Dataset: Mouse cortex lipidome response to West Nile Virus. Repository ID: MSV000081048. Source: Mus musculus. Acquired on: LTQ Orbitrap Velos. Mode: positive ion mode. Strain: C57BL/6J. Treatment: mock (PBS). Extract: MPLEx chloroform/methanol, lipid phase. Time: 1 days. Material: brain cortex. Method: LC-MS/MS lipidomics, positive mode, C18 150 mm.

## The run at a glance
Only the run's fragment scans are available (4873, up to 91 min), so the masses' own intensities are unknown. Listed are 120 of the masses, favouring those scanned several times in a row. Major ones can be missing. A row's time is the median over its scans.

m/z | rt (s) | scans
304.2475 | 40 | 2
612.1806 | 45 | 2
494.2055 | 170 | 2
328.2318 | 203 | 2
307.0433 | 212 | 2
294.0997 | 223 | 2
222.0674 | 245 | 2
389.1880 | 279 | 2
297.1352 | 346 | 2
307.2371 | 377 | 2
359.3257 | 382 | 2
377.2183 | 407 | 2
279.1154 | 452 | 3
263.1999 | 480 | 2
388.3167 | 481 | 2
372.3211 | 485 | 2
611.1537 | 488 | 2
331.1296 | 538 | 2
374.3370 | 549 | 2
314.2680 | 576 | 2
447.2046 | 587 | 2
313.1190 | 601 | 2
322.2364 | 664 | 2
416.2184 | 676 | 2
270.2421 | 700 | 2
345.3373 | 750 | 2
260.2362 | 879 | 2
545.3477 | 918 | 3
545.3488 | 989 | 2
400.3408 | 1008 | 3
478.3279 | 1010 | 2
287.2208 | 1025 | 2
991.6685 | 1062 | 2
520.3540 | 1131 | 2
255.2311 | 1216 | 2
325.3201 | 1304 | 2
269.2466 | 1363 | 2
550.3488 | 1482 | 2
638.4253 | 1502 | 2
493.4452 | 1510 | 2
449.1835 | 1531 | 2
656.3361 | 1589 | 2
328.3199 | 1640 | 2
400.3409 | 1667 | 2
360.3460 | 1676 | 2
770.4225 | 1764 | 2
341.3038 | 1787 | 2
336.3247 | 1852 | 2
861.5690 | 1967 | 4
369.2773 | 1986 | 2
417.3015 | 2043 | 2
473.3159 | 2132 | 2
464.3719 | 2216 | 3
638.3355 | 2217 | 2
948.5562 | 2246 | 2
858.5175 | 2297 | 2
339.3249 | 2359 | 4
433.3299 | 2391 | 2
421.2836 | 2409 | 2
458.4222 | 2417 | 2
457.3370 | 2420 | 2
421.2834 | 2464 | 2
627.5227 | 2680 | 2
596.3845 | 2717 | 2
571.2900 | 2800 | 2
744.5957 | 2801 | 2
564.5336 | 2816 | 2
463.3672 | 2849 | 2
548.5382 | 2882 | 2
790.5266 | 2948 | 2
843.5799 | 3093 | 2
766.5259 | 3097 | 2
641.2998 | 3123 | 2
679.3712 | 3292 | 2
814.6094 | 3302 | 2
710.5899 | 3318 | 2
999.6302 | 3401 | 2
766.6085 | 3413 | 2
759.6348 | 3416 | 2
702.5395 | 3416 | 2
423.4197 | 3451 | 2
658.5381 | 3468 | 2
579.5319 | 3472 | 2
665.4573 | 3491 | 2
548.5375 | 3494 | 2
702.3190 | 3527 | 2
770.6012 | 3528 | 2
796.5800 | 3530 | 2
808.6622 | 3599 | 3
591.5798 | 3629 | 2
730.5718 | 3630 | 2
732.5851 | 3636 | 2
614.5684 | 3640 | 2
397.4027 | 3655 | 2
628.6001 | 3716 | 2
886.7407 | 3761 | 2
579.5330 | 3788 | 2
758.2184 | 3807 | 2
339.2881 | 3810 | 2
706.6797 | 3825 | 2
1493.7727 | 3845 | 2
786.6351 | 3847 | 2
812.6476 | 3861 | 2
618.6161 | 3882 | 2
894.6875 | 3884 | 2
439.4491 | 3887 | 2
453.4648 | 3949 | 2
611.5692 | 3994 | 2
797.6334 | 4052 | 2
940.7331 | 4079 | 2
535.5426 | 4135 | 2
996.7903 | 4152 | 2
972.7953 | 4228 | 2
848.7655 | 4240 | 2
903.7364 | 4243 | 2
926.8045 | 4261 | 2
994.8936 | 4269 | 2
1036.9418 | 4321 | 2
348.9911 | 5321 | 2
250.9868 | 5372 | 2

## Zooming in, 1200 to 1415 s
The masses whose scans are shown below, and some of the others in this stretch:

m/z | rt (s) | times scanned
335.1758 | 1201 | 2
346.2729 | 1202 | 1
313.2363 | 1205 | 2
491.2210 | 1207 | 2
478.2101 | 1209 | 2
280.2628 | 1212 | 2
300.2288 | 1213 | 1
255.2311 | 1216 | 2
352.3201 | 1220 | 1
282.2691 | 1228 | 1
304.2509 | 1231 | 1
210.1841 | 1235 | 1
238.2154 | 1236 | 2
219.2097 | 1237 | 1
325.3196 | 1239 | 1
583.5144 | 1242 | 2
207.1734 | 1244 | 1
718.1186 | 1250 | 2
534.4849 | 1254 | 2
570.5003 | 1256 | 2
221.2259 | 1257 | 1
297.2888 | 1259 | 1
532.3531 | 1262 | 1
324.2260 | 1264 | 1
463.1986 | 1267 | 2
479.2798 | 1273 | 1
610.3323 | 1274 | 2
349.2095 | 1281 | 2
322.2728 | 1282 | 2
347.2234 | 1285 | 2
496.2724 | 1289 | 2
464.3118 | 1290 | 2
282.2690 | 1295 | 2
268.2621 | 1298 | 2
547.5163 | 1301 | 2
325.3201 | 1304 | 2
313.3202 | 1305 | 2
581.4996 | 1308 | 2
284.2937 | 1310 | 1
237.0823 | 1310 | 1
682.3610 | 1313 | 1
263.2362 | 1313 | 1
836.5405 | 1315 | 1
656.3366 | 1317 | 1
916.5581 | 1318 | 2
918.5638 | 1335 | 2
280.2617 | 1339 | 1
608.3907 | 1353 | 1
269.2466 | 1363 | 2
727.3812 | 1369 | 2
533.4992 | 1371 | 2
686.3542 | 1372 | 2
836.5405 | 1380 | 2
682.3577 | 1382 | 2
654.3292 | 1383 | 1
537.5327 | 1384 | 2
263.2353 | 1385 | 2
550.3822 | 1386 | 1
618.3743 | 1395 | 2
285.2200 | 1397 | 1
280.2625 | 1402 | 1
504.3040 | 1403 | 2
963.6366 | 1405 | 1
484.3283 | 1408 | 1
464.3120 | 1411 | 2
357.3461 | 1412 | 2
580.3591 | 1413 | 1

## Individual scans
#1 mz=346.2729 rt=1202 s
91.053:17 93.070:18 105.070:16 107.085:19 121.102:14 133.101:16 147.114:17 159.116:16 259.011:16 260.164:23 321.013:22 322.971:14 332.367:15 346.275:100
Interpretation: Ion formula C22H36NO2+; adduct and structure open.
Fragment ions:
  m/z 91.053 C7H7+
  m/z 93.070 C7H9+
  m/z 105.070 C8H9+
  m/z 107.085 C8H11+
  m/z 121.102 C9H13+
  m/z 133.101 C10H13+
  m/z 159.116 C12H15+
  m/z 260.164 C16H22NO2+ (C6H14 lost)
  m/z 346.275 C22H36NO2+ (precursor)
Possible structures for C22H35NO2 [M+H]+ (probability):
  CC12CCC(O)CC1=CCC1C2CCC2(C)C1CCC2(O)CN1CC1 (10%)
  Himbacine, CC1OC(=O)C2CC3CCCCC3C(C=CC3CCCC(C)N3C)C12 (10%)
  CC(CC1CCC2C3CC=C4CC(O)CCC4(C)C3CCC12C)=NO (6%)
  other (74%)

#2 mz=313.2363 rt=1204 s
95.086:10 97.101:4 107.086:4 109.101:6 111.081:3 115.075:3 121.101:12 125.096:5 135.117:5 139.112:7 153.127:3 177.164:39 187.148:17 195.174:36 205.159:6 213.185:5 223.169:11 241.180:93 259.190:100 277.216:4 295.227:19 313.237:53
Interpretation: Best ion formula, uncertain: C18H33O4+.
Fragment ions:
  m/z 95.086 C7H11+
  m/z 97.101 C7H13+
  m/z 107.086 C8H11+
  m/z 109.101 C8H13+
  m/z 121.101 C9H13+
  m/z 125.096 C8H13O+
  m/z 135.117 C10H15+
  m/z 139.112 C9H15O+
  m/z 177.164 C13H21+
  m/z 195.174 C13H23O+
  m/z 213.185 C13H25O2+
  m/z 223.169 C14H23O2+ (C4H10O2 lost)
  m/z 241.180 C14H25O3+ (C4H8O lost)
  m/z 259.190 C14H27O4+ (C4H6 lost)
  m/z 277.216 C18H29O2+ (2 H2O lost)
  m/z 295.227 C18H31O3+ (H2O lost)
  m/z 313.237 C18H33O4+ (precursor)
Possible structures for C18H32O4 [M+H]+ (probability):
  1,6-dioxacycloicosane-7,20-dione, O=C1CCCCCCCCCCCCC(=O)OCCCCO1 (38%)
  other (62%)

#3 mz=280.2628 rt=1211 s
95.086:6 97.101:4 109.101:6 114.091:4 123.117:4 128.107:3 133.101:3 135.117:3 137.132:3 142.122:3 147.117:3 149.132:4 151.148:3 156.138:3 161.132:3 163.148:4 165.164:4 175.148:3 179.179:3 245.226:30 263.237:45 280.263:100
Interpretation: Ion formula C18H34NO+; adduct and structure open. Class: Fatty Acyls.
Fragment ions:
  m/z 95.086 C7H11+
  m/z 97.101 C7H13+
  m/z 109.101 C8H13+
  m/z 114.091 C6H12NO+
  m/z 123.117 C9H15+
  m/z 128.107 C7H14NO+
  m/z 133.101 C10H13+
  m/z 135.117 C10H15+
  m/z 137.132 C10H17+
  m/z 142.122 C8H16NO+
  m/z 147.117 C11H15+
  m/z 149.132 C11H17+
  m/z 151.148 C11H19+
  m/z 156.138 C9H18NO+
  m/z 163.148 C12H19+
  m/z 165.164 C12H21+
  m/z 179.179 C13H23+
  m/z 245.226 C18H29+ (H2O + NH3 lost)
  m/z 263.237 C18H31O+ (NH3 lost)
  m/z 280.263 C18H34NO+ (precursor)

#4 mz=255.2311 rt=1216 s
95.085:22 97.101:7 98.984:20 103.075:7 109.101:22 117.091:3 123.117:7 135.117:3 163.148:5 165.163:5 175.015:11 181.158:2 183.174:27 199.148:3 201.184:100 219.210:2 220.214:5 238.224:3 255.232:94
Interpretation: Ion formula C16H31O2+; adduct and structure open.
Fragment ions:
  m/z 95.085 C7H11+
  m/z 97.101 C7H13+
  m/z 103.075 C5H11O2+
  m/z 109.101 C8H13+
  m/z 123.117 C9H15+
  m/z 165.163 C12H21+ (C4H10O2 lost)
  m/z 183.174 C12H23O+ (C4H8O lost)
  m/z 201.184 C12H25O2+ (C4H6 lost)
  m/z 255.232 C16H31O2+ (precursor)

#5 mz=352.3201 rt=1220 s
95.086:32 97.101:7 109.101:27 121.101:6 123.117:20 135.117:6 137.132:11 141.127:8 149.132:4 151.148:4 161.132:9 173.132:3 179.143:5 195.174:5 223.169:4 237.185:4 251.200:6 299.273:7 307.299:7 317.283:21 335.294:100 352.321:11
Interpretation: Ion formula C22H42NO2+; adduct and structure open.
Fragment ions:
  m/z 95.086 C7H11+
  m/z 97.101 C7H13+
  m/z 109.101 C8H13+
  m/z 121.101 C9H13+
  m/z 123.117 C9H15+
  m/z 135.117 C10H15+
  m/z 137.132 C10H17+
  m/z 141.127 C9H17O+
  m/z 149.132 C11H17+
  m/z 161.132 C12H17+
  m/z 179.143 C12H19O+
  m/z 195.174 C13H23O+
  m/z 237.185 C15H25O2+
  m/z 251.200 C16H27O2+
  m/z 299.273 C22H35+ (2 H2O + NH3 lost)
  m/z 307.299 C21H39O+ (CH3NO lost)
  m/z 317.283 C22H37O+ (H2O + NH3 lost)
  m/z 335.294 C22H39O2+ (NH3 lost)
  m/z 352.321 C22H42NO2+ (precursor)

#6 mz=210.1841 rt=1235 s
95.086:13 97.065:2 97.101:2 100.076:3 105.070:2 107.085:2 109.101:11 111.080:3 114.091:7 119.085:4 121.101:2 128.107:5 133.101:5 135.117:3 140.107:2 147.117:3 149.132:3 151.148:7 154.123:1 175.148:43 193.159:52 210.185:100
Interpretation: Ion formula C13H24NO+; adduct and structure open.
Fragment ions:
  m/z 95.086 C7H11+
  m/z 100.076 C5H10NO+
  m/z 109.101 C8H13+
  m/z 111.080 C7H11O+ (C6H13N lost)
  m/z 114.091 C6H12NO+ (C7H12 lost)
  m/z 128.107 C7H14NO+ (C6H10 lost)
  m/z 133.101 C10H13+
  m/z 135.117 C10H15+ (C3H9NO lost)
  m/z 147.117 C11H15+
  m/z 149.132 C11H17+ (C2H7NO lost)
  m/z 151.148 C11H19+ (C2H5NO lost)
  m/z 175.148 C13H19+ (H2O + NH3 lost)
  m/z 193.159 C13H21O+ (NH3 lost)
  m/z 210.185 C13H24NO+ (precursor)

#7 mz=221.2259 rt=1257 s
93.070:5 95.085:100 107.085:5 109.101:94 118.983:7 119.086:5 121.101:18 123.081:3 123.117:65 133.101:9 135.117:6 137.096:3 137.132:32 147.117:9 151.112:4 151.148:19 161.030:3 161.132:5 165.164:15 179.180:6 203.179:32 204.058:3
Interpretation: Ion formula C16H29+; adduct and structure open.
Fragment ions:
  m/z 93.070 C7H9+
  m/z 95.085 C7H11+
  m/z 107.085 C8H11+
  m/z 109.101 C8H13+
  m/z 121.101 C9H13+
  m/z 123.117 C9H15+ (C7H14 lost)
  m/z 135.117 C10H15+ (C6H14 lost)
  m/z 137.132 C10H17+ (C6H12 lost)
  m/z 151.148 C11H19+ (C5H10 lost)
  m/z 165.164 C12H21+ (C4H8 lost)
  m/z 179.180 C13H23+ (C3H6 lost)

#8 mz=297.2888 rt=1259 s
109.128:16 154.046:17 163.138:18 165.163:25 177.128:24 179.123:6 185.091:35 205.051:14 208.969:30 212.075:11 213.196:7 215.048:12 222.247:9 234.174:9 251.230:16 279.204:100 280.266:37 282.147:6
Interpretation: Best ion formula, uncertain: C18H37N2O+. Much of the strong signal is not assigned to this ion.

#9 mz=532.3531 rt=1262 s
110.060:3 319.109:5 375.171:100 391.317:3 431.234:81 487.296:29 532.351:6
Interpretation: Ranked ion formulas (unconfirmed): C31H51NO4P+ 0.62. If right, neutral C31H50NO4P, [M+H]+. If C31H51NO4P+: assigned product ions: 487.296 C29H44O4P+, 431.234 C25H36O4P+, 375.171 C21H28O4P+, 319.109 C17H20O4P+. Mass differences fit C2H7N to 487.296.

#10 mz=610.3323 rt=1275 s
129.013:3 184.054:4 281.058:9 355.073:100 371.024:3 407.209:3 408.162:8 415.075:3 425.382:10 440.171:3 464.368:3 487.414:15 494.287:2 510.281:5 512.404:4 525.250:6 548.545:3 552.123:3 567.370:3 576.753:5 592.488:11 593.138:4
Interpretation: Likely siloxane background ion. A better scan would help confirm this.

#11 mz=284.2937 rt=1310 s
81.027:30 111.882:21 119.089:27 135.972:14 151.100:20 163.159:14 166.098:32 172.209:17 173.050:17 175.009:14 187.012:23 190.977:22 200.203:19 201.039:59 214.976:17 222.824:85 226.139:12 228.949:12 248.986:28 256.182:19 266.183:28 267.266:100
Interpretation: Best ion formula, uncertain: C18H38NO+.

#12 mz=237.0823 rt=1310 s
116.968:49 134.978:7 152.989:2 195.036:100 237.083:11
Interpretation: Likely inorganic or metal-containing ion.

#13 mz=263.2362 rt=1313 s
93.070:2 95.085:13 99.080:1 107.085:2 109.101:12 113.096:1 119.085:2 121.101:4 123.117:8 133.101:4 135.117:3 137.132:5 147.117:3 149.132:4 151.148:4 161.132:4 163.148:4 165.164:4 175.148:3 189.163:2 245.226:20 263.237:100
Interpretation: Ion formula C18H31O+; adduct and structure open. Class: Fatty Acyls.
Fragment ions:
  m/z 93.070 C7H9+
  m/z 95.085 C7H11+
  m/z 99.080 C6H11O+
  m/z 107.085 C8H11+
  m/z 109.101 C8H13+
  m/z 113.096 C7H13O+
  m/z 119.085 C9H11+
  m/z 121.101 C9H13+
  m/z 123.117 C9H15+
  m/z 133.101 C10H13+
  m/z 135.117 C10H15+
  m/z 137.132 C10H17+
  m/z 147.117 C11H15+
  m/z 149.132 C11H17+
  m/z 151.148 C11H19+
  m/z 161.132 C12H17+
  m/z 163.148 C12H19+
  m/z 165.164 C12H21+ (C6H10O lost)
  m/z 175.148 C13H19+ (C5H12O lost)
  m/z 189.163 C14H21+ (C4H10O lost)
  m/z 245.226 C18H29+ (H2O lost)
  m/z 263.237 C18H31O+ (precursor)

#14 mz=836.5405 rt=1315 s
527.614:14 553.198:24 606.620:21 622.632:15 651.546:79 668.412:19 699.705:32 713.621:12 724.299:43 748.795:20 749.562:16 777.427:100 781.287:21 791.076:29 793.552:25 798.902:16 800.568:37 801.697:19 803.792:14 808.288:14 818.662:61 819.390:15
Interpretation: Best ion formula, uncertain: C46H79NO10P+. Much of the strong signal is not assigned to this ion.

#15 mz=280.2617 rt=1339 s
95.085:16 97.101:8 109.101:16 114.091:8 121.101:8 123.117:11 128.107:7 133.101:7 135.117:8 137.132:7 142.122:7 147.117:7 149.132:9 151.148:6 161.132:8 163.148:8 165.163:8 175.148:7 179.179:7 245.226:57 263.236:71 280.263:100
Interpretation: Likely the lipid FA 18:2 amide (C18H33NO, [M+H]+).
Fragment ions:
  m/z 95.085 C7H11+
  m/z 97.101 C7H13+
  m/z 109.101 C8H13+
  m/z 114.091 C6H12NO+
  m/z 121.101 C9H13+
  m/z 123.117 C9H15+
  m/z 128.107 C7H14NO+
  m/z 133.101 C10H13+
  m/z 135.117 C10H15+
  m/z 137.132 C10H17+
  m/z 142.122 C8H16NO+
  m/z 147.117 C11H15+
  m/z 149.132 C11H17+
  m/z 151.148 C11H19+
  m/z 163.148 C12H19+
  m/z 165.163 C12H21+
  m/z 179.179 C13H23+
  m/z 245.226 C18H29+ (H2O + NH3 lost)
  m/z 263.236 C18H31O+ (NH3 lost)
  m/z 280.263 C18H34NO+ (precursor)

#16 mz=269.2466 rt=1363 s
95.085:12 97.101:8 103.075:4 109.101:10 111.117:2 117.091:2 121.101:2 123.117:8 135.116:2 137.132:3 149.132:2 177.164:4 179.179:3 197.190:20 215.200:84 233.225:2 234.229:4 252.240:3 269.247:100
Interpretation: Ion formula C17H33O2+; adduct and structure open.
Fragment ions:
  m/z 95.085 C7H11+
  m/z 97.101 C7H13+
  m/z 103.075 C5H11O2+
  m/z 109.101 C8H13+
  m/z 123.117 C9H15+
  m/z 197.190 C13H25O+ (C4H8O lost)
  m/z 215.200 C13H27O2+ (C4H6 lost)
  m/z 269.247 C17H33O2+ (precursor)

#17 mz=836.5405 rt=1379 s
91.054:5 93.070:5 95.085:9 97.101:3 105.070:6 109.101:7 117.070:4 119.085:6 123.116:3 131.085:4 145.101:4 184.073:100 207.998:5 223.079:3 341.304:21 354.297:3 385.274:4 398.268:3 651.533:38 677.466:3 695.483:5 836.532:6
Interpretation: phosphatidylserine; PS 40:6; C46H78NO10P; [M+H]+.
Fragment ions:
  m/z 91.054 C7H7+
  m/z 93.070 C7H9+
  m/z 95.085 C7H11+
  m/z 105.070 C8H9+
  m/z 109.101 C8H13+
  m/z 119.085 C9H11+
  m/z 145.101 C11H13+
  m/z 341.304 C21H41O3+
  m/z 695.483 C36H72O10P+

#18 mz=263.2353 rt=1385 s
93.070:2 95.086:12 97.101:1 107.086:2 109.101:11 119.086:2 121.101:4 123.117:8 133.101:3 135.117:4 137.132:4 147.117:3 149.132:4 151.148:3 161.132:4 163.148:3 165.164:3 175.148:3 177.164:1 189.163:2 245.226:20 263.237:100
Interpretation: Likely the lipid FA 18:2 (C18H32O2, [M+H-H2O]+).
Fragment ions:
  m/z 93.070 C7H9+
  m/z 95.086 C7H11+
  m/z 97.101 C7H13+
  m/z 107.086 C8H11+
  m/z 109.101 C8H13+
  m/z 119.086 C9H11+
  m/z 121.101 C9H13+
  m/z 123.117 C9H15+
  m/z 133.101 C10H13+
  m/z 135.117 C10H15+
  m/z 137.132 C10H17+
  m/z 147.117 C11H15+
  m/z 149.132 C11H17+
  m/z 151.148 C11H19+
  m/z 161.132 C12H17+
  m/z 163.148 C12H19+
  m/z 165.164 C12H21+ (C6H10O lost)
  m/z 175.148 C13H19+ (C5H12O lost)
  m/z 177.164 C13H21+ (C5H10O lost)
  m/z 189.163 C14H21+ (C4H10O lost)
  m/z 245.226 C18H29+ (H2O lost)
  m/z 263.237 C18H31O+ (precursor)

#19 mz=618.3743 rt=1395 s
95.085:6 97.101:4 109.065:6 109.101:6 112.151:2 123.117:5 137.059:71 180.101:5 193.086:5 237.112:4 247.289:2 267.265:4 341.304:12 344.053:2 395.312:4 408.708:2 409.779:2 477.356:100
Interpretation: Ion formula C31H57NO9P+; adduct and structure open.
Fragment ions:
  m/z 95.085 C7H11+
  m/z 109.065 C7H9O+
  m/z 109.101 C8H13+
  m/z 123.117 C9H15+
  m/z 137.059 C8H9O2+
  m/z 180.101 C10H14NO2+
  m/z 193.086 C11H13O3+
  m/z 341.304 C21H41O3+
  m/z 477.356 C29H49O5+

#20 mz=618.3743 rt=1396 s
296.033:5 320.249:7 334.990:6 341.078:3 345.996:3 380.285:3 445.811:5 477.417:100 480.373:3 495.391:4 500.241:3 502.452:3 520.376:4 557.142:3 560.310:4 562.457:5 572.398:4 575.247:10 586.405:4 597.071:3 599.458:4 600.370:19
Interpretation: Tentatively the lipid PE 26:3;O (C31H56NO9P, [M+H]+). A better scan would help confirm this.

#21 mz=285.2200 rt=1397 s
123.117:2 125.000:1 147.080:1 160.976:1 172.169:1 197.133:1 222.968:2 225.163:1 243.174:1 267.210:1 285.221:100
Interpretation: Ion C20H29O+, likely [M+H]+ of C20H28O; structure open.
Fragment ions:
  m/z 123.117 C9H15+
  m/z 147.080 C10H11O+
  m/z 197.133 C15H17+ (C5H12O lost)
  m/z 225.163 C17H21+ (C3H8O lost)
  m/z 243.174 C17H23O+ (C3H6 lost)
  m/z 267.210 C20H27+ (H2O lost)
  m/z 285.221 C20H29O+ (precursor)
Possible structures (probability):
  7-Dehydroabietanone, CC(C)c1ccc2c(c1)C(=O)CC1C(C)(C)CCCC21C as [M+H]+ (39%)
  CC(C)c1ccc2c(c1)C(O)CC1C2(C)CCC(O)C1(C)C as [M+H-H2O]+ (3%)
  other (58%)

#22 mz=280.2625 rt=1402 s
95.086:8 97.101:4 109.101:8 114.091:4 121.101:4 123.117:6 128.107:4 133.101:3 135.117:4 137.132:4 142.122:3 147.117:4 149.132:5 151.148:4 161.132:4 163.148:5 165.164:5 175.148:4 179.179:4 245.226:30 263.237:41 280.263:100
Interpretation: Likely the lipid FA 18:2 amide (C18H33NO, [M+H]+).
Fragment ions:
  m/z 95.086 C7H11+
  m/z 97.101 C7H13+
  m/z 109.101 C8H13+
  m/z 114.091 C6H12NO+
  m/z 121.101 C9H13+
  m/z 123.117 C9H15+
  m/z 128.107 C7H14NO+
  m/z 133.101 C10H13+
  m/z 135.117 C10H15+
  m/z 137.132 C10H17+
  m/z 142.122 C8H16NO+
  m/z 147.117 C11H15+
  m/z 149.132 C11H17+
  m/z 151.148 C11H19+
  m/z 163.148 C12H19+
  m/z 165.164 C12H21+
  m/z 179.179 C13H23+
  m/z 245.226 C18H29+ (H2O + NH3 lost)
  m/z 263.237 C18H31O+ (NH3 lost)
  m/z 280.263 C18H34NO+ (precursor)

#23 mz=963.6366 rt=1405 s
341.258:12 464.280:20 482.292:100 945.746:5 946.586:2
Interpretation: Tentatively the lipid LPE 18:0 (C23H48NO7P, [2M+H]+). Another ion of the same compound would help confirm this.
Fragment ions:
  m/z 341.258 C22H33N2O+
  m/z 464.280 C29H38NO4+

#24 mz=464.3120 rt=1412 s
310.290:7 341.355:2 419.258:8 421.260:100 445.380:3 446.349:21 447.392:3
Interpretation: Ion C23H47NO6P+, likely [M+H]+ of C23H46NO6P; structure open. Class: Glycerophospholipids. A better scan would help confirm this.

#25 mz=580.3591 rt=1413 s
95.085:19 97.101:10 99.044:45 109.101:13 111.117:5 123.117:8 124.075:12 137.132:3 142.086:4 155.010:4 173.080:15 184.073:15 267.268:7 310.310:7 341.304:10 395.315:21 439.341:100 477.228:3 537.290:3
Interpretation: Ion formula C28H55NO9P+; adduct and structure open. Class: Glycerophospholipids.
Fragment ions:
  m/z 95.085 C7H11+
  m/z 97.101 C7H13+
  m/z 99.044 C5H7O2+
  m/z 109.101 C8H13+
  m/z 111.117 C8H15+
  m/z 123.117 C9H15+
  m/z 124.075 C7H10NO+
  m/z 142.086 C7H12NO2+
  m/z 155.010 C3H8O5P+
  m/z 173.080 C8H13O4+
  m/z 184.073 C5H15NO4P+
  m/z 267.268 C18H35O+
  m/z 310.310 C20H40NO+
  m/z 341.304 C21H41O3+
  m/z 395.315 C24H43O4+
  m/z 439.341 C26H47O5+

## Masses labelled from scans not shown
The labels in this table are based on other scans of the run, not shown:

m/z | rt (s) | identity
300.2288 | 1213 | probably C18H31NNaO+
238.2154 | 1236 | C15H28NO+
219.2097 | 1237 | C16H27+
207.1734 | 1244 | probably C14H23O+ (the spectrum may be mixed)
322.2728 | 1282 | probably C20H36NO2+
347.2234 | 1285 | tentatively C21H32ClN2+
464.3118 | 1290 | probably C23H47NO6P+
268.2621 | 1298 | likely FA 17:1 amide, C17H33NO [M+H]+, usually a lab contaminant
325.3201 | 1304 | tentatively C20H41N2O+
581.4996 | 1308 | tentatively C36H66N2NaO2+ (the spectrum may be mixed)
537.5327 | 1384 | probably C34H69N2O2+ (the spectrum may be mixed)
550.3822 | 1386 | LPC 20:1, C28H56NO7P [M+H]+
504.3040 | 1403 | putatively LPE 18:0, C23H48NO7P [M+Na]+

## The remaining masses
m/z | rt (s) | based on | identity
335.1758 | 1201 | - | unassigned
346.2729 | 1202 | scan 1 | C22H36NO2+
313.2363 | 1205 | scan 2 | tentatively C18H33O4+
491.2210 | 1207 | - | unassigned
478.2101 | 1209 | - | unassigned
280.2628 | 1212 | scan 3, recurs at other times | C18H34NO+ (perhaps background, or a peak's tail)
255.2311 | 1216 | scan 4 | C16H31O2+
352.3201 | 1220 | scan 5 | C22H42NO2+
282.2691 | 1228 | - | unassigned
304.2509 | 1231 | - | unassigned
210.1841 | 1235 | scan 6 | C13H24NO+
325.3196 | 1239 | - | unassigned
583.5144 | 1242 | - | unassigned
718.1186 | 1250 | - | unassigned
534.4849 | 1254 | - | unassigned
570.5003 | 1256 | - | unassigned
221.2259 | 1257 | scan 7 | C16H29+
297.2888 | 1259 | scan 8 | tentatively C18H37N2O+ (the spectrum may be mixed)
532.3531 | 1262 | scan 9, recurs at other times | unassigned (perhaps background, or a peak's tail)
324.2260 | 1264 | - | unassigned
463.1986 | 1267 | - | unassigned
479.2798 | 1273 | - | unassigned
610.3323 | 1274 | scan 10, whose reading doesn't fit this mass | unassigned
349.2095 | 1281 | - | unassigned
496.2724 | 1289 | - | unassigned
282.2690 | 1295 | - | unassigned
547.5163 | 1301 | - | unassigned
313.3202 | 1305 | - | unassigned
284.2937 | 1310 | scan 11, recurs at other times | tentatively C18H38NO+ (perhaps background, or a peak's tail)
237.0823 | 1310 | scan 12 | probably an inorganic or metal-containing ion
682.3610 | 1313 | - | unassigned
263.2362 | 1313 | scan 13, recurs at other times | C18H31O+ (perhaps background, or a peak's tail)
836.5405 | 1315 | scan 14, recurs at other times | tentatively C46H79NO10P+ (the spectrum may be mixed) (perhaps background, or a peak's tail)
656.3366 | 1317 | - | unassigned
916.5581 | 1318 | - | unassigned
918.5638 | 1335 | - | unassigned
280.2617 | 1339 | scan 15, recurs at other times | likely FA 18:2 amide, C18H33NO [M+H]+ (perhaps background, or a peak's tail)
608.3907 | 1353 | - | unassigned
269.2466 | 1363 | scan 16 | C17H33O2+
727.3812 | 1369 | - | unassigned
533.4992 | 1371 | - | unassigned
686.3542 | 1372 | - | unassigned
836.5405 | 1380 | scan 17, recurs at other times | PS 40:6, C46H78NO10P [M+H]+ (perhaps background, or a peak's tail)
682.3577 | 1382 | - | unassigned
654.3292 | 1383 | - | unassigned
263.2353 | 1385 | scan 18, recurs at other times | likely FA 18:2, C18H32O2 [M+H-H2O]+ (perhaps background, or a peak's tail)
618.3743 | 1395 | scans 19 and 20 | tentatively PE 26:3;O, C31H56NO9P [M+H]+
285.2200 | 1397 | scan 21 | probably C20H28O [M+H]+
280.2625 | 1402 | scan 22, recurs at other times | likely FA 18:2 amide, C18H33NO [M+H]+ (perhaps background, or a peak's tail)
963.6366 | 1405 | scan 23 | tentatively LPE 18:0, C23H48NO7P [2M+H]+
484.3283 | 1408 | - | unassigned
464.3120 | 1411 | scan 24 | probably C23H46NO6P [M+H]+
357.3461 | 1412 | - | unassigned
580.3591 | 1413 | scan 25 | C28H55NO9P+